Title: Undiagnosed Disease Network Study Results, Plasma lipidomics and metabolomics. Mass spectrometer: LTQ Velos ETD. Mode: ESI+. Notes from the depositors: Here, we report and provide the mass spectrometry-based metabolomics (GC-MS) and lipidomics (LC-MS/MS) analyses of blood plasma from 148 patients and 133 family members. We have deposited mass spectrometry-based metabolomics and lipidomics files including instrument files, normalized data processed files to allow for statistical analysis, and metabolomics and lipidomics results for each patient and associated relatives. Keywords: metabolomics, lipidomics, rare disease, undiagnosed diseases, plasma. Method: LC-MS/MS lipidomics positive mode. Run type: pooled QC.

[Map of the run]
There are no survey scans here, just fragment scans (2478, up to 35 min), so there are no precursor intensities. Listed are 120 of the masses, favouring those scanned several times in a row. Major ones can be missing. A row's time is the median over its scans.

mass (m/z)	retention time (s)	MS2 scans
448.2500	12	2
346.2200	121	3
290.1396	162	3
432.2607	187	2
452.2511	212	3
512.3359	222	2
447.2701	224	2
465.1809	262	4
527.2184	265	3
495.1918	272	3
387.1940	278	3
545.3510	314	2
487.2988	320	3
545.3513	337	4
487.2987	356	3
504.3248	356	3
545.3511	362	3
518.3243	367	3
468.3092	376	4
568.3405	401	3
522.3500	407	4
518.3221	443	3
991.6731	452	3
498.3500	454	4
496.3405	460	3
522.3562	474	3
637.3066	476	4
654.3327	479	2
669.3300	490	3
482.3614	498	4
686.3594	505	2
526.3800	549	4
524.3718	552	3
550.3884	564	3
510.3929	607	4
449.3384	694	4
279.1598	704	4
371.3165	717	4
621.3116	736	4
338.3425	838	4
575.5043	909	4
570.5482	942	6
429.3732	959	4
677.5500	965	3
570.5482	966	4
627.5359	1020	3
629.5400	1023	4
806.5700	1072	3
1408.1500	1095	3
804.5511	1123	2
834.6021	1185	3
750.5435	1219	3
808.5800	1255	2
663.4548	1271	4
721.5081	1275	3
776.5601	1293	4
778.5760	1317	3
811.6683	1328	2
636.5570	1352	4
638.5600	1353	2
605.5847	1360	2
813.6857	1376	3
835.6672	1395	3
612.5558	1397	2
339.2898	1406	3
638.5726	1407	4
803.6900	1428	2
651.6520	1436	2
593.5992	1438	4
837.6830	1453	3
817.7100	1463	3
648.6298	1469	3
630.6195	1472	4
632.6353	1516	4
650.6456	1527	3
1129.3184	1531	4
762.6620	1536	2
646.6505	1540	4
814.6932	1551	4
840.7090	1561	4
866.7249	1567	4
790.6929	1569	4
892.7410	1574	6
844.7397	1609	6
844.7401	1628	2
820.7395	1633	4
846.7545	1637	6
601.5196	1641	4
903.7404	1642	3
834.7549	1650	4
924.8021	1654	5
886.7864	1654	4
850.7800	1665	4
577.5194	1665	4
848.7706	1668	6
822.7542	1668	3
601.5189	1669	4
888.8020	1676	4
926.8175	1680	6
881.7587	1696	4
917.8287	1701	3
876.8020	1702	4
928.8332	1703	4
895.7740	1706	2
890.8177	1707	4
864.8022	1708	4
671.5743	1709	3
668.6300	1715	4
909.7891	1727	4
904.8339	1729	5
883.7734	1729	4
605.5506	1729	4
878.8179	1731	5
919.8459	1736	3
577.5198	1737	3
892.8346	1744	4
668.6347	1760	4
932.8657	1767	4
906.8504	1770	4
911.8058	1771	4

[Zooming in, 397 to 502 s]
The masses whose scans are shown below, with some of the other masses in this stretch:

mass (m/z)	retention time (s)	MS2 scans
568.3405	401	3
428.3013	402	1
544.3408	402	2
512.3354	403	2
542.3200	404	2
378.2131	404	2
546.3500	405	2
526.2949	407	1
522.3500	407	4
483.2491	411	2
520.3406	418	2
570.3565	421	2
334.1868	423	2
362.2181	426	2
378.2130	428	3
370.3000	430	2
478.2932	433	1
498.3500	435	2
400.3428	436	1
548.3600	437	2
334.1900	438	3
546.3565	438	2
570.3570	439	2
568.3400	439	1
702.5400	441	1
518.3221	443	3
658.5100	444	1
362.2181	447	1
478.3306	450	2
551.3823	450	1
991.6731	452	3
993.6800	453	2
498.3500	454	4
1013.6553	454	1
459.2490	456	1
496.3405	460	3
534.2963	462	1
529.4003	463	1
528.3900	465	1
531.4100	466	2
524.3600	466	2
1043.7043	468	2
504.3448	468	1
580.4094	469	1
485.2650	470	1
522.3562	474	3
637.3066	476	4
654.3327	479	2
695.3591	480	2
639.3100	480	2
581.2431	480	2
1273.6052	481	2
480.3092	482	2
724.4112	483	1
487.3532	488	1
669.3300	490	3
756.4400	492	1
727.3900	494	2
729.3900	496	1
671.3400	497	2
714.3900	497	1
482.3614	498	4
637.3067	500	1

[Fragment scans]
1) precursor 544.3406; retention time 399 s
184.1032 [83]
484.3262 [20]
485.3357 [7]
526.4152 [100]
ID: Tentative composition C28H51NO7P+. A better scan would help confirm this. Much of the strong signal is not assigned to this ion.

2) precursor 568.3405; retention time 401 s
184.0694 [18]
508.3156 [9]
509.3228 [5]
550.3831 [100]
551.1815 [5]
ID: Ion formula C30H51NO7P+; adduct and structure open. A better scan would help confirm this. Much of the strong signal is not assigned to this ion.

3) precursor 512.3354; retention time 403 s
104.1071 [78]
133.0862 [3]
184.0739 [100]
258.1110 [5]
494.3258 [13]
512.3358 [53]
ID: Tentatively the lipid LPC 16:0;O (C24H50NO8P, [M+H]+). (p = 0.97)

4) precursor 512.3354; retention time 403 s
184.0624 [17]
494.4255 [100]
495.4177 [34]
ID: Tentative composition C24H51NO8P+. Another ion of the same compound would help confirm this. Much of the strong signal is not assigned to this ion.

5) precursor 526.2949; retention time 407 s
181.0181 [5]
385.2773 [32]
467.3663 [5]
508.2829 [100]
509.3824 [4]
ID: Tentatively Almonertinib, C=CC(=O)Nc1cc(Nc2nccc(-c3cn(C4CC4)c4ccccc34)n2)c(OC)cc1N(C)CCN(C)C or a related isomer (C30H35N7O2, [M+H]+). A better scan would help confirm this. (p = 0.63).
Chance of each structure for C30H35N7O2 [M+H]+:
Almonertinib, C=CC(=O)Nc1cc(Nc2nccc(-c3cn(C4CC4)c4ccccc34)n2)c(OC)cc1N(C)CCN(C)C, p=18%
something else, p=82%

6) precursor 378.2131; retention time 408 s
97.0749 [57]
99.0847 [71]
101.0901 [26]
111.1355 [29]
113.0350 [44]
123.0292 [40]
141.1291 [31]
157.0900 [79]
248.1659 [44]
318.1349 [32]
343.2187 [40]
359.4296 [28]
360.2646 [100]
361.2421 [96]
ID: Low-mass fragments fit 113.0350 C4H5N2O2+.

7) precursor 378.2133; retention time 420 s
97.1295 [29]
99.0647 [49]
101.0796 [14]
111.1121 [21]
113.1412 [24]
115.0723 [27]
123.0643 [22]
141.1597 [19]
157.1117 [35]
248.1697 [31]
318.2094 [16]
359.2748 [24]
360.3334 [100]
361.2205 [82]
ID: Tentative composition C17H32NO8+. A better scan would help confirm this.

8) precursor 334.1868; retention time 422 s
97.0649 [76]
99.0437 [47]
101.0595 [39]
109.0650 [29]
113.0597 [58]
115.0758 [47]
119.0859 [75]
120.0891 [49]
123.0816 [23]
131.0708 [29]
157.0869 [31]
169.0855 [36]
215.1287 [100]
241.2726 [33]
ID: Ion C15H28NO7+, likely [M+NH4]+ of C15H24O7; structure open. A better scan would help confirm this. (p = 0.75)

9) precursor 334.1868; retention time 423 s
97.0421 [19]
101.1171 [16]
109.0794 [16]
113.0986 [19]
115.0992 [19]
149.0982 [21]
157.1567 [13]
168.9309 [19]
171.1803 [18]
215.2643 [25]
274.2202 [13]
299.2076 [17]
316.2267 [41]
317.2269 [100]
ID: Ion formula C15H28NO7+; adduct and structure open. A better scan would help confirm this.

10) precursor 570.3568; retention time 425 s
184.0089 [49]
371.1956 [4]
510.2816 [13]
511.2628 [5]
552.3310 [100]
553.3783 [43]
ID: Tentative composition C30H53NO7P+. A better scan would help confirm this. Much of the strong signal is not assigned to this ion.

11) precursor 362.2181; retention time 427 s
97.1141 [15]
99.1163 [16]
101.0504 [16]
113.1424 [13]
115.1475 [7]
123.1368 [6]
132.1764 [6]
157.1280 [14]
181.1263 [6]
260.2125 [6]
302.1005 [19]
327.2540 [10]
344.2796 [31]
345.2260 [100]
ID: Ion formula C17H32NO7+; adduct and structure open. A better scan would help confirm this. Much of the strong signal is not assigned to this ion.

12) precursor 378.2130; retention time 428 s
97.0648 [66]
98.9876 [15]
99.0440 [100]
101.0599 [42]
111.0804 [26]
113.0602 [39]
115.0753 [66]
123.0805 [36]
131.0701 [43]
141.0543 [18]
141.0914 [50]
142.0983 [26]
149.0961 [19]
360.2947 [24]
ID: Tentative composition C17H32NO8+. A better scan would help confirm this. (p = 0.70)

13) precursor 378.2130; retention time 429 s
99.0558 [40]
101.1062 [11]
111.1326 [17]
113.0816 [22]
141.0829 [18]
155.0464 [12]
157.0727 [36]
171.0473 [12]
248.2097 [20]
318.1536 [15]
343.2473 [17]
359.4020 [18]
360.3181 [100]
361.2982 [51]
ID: Tentative composition C17H32NO8+. A better scan would help confirm this.

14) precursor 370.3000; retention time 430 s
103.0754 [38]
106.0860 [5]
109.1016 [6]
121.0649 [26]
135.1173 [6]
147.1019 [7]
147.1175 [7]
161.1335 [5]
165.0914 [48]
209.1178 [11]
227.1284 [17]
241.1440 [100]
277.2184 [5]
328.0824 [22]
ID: Low-mass fragments fit 147.1175 C11H15+, 147.1019 C7H15O3+, 135.1173 C10H15+, 109.1016 C8H13+.

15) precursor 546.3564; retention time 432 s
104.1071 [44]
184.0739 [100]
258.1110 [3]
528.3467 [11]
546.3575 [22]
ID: [M+H]+ of LPC 20:3, C28H52NO7P (rule-based lipid annotation). Double-bond position and branching are not determined.

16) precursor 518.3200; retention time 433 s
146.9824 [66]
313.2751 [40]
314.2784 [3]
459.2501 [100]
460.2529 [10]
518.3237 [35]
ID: Tentatively the lipid LPC 16:0 (C24H50NO7P, [M+Na]+). (p = 0.64)

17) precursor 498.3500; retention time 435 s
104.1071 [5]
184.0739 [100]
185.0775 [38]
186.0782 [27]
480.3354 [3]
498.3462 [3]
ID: Tentative composition C24H51NO7P+. The selected precursor is its M+2 isotope peak. (p = 0.75)

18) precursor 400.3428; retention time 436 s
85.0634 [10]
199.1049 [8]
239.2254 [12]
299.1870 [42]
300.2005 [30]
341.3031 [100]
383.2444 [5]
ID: Tentative composition C23H46NO4+.

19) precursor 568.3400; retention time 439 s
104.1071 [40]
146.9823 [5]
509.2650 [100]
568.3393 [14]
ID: Comes out with scan 15, and together they fit one molecule, C28H52NO7P, as [M+H]+ there and [M+Na]+ here. That would make the ion C28H52NNaO7P+.

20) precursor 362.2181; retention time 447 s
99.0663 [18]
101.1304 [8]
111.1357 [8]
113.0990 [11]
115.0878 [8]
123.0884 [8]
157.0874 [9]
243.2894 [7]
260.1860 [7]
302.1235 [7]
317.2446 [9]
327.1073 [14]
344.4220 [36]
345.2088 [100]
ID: Ion formula C17H32NO7+; adduct and structure open. A better scan would help confirm this. Much of the strong signal is not assigned to this ion.

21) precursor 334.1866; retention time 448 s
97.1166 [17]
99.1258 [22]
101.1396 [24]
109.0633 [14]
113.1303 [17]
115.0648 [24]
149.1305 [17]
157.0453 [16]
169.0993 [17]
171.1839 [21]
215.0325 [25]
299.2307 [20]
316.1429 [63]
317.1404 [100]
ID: Ion formula C15H28NO7+; adduct and structure open. A better scan would help confirm this.

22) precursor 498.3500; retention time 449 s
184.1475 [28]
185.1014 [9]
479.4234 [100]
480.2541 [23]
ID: Tentative composition C24H51NO7P+. The selected precursor is its M+2 isotope peak.

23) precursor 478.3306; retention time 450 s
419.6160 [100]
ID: Ion formula C24H49NO6P+; adduct and structure open. A better scan would help confirm this.

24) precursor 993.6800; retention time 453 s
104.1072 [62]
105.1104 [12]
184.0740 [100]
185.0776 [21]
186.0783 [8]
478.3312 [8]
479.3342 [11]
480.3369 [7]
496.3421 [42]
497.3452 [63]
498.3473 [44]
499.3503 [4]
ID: Tentative composition C48H101N2O14P2+. The selected precursor is its M+2 isotope peak. (p = 0.89)

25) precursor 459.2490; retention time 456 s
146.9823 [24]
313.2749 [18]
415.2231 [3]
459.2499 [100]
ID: Tentatively C=COP(=O)(O)OCC(O)COC(=O)CCCCCCCCCCCCCCC or a related isomer (C21H41O7P, [M+Na]+). (p = 0.51). Likely class: Glycerophospholipids.
Chance of each structure for C21H41O7P [M+Na]+:
C=COP(=O)(O)OCC(O)COC(=O)CCCCCCCCCCCCCCC, p=25%
CCCCCCCCCCCCCCCC(=O)OCC(O)COP1(=O)OCCO1 (in silico), p=10%
something else, p=65%

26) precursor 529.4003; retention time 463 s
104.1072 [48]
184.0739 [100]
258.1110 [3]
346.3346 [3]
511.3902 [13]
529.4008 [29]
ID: Formula candidates: C25H58N2O7P+ 0.12. Losses from the precursor: H2O to 511.3902. Low-mass fragments fit 104.1072 C5H14NO+. Commonly read as 104.1072 (choline), though other structures fit.

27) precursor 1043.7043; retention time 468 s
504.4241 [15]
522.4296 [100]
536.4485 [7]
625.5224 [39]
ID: Ion formula C52H105N2O14P2+; adduct and structure open. A better scan would help confirm this. Much of the strong signal is not assigned to this ion.

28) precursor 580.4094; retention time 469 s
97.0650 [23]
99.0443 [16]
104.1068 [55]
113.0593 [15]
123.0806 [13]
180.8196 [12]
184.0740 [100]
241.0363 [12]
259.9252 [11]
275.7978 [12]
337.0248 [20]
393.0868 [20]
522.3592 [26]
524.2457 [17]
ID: Tentative composition C28H59N3O7P+. A better scan would help confirm this. (p = 0.72)

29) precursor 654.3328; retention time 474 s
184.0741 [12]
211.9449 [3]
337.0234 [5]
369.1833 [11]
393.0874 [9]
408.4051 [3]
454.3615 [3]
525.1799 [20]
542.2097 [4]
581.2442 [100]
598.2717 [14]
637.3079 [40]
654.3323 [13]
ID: Tentative composition C33H54NO8P2+. (p = 0.58).
Chance of each structure for C33H50O8P2 [M+NH4]+:
CC(C)(C)c1ccc(OP2(=O)OCC3(CO2)COP(=O)(Oc2ccc(C(C)(C)C)cc2C(C)(C)C)OC3)c(C(C)(C)C)c1, p=33%
something else, p=67%

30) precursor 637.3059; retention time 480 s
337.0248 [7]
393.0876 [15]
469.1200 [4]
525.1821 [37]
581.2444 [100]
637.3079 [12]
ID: Tentative composition C33H51O8P2+. Another ion of the same compound would help confirm this. (p = 0.69)

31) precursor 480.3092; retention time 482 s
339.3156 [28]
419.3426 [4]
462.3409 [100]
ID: Tentative composition C23H47NO7P+. A better scan would help confirm this. Much of the strong signal is not assigned to this ion.

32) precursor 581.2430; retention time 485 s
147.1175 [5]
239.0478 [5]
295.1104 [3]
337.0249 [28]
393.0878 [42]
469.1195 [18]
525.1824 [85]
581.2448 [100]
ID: Formula candidates: C23H42NaO15+ 0.22. Losses from the precursor: C4H8 to 525.1824. Low-mass fragments fit 147.1175 C11H15+.

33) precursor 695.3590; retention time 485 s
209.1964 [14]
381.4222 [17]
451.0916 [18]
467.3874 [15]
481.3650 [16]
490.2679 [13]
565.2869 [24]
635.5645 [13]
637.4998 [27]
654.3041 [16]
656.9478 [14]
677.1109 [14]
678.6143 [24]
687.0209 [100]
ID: Tentative composition C35H57N2O8P2+. Another ion of the same compound would help confirm this.

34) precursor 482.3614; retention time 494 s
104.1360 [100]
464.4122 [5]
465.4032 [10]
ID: Ion formula C24H53NO6P+; adduct and structure open. A better scan would help confirm this. Much of the strong signal is not assigned to this ion.

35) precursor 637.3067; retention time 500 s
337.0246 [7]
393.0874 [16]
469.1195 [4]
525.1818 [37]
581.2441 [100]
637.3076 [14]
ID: Formula candidates: C29H49O15+ 0.87. Top candidate: [M+H]+ of C29H48O15. Losses from the precursor: C4H8 to 581.2441.

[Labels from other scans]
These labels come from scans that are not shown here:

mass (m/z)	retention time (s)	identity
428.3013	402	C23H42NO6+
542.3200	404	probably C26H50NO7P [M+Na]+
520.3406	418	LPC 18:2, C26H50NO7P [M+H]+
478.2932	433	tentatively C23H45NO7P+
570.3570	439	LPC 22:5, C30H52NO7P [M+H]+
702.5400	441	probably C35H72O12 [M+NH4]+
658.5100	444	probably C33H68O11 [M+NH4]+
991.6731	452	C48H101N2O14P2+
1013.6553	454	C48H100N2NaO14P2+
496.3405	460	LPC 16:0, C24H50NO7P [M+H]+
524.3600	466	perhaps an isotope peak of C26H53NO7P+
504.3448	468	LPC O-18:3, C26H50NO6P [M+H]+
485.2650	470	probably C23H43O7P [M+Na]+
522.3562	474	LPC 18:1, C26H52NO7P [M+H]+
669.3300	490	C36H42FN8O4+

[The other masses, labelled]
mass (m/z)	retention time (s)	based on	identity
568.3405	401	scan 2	probably C30H51NO7P+ (the spectrum may be mixed)
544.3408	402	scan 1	tentatively C28H51NO7P+ (the spectrum may be mixed)
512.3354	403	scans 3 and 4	tentatively LPC 16:0;O, C24H50NO8P [M+H]+
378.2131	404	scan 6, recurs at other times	unknown (perhaps background, or a peak's tail)
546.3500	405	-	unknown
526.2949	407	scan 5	tentatively Almonertinib or an isomer, C30H35N7O2 [M+H]+
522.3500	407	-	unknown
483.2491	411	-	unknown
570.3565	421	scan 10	tentatively C30H53NO7P+ (the spectrum may be mixed)
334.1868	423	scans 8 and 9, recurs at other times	probably C15H24O7 [M+NH4]+ (perhaps background, or a peak's tail)
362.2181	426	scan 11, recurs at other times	probably C17H32NO7+ (the spectrum may be mixed) (perhaps background, or a peak's tail)
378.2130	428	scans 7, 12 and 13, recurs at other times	tentatively C17H32NO8+ (perhaps background, or a peak's tail)
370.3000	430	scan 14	unknown
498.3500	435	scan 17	perhaps an isotope peak of C24H51NO7P+
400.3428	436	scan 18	tentatively C23H46NO4+
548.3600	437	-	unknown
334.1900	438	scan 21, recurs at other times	probably C15H28NO7+ (perhaps background, or a peak's tail)
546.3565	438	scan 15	LPC 20:3, C28H52NO7P [M+H]+
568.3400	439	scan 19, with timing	probably [M+Na]+ of the molecule that gives 546.3565 (LPC 20:3)
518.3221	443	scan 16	tentatively LPC 16:0, C24H50NO7P [M+Na]+
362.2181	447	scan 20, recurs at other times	probably C17H32NO7+ (the spectrum may be mixed) (perhaps background, or a peak's tail)
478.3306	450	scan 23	probably C24H49NO6P+
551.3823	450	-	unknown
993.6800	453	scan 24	perhaps an isotope peak of C48H101N2O14P2+
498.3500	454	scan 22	perhaps an isotope peak of C24H51NO7P+
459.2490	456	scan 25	tentatively C=COP(=O)(O)OCC(O)COC(=O)CCCCCCCCCCCCCCC or an isomer, C21H41O7P [M+Na]+
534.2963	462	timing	probably [M+K]+ of the molecule that gives 496.3405 (LPC 16:0)
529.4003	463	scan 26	unknown
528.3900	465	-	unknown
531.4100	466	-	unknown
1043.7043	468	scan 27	probably C52H105N2O14P2+ (the spectrum may be mixed)
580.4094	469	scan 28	tentatively C28H59N3O7P+
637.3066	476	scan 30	tentatively C33H51O8P2+
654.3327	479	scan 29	tentatively C33H54NO8P2+
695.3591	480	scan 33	tentatively C35H57N2O8P2+
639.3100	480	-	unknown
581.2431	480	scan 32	unknown
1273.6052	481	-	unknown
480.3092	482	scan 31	tentatively C23H47NO7P+ (the spectrum may be mixed)
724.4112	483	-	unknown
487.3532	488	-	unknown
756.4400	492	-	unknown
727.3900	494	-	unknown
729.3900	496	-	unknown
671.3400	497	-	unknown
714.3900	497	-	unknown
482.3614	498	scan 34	probably C24H53NO6P+ (the spectrum may be mixed)
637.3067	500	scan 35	unknown

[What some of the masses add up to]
- At 438 s, 2 masses probably come from one molecule, LPC 20:3 (C28H52NO7P): 546.3565 [M+H]+ and 568.3400 [M+Na]+.
- At 460 s, 2 masses probably come from one molecule, LPC 16:0 (C24H50NO7P): 496.3405 [M+H]+ and 534.2963 [M+K]+.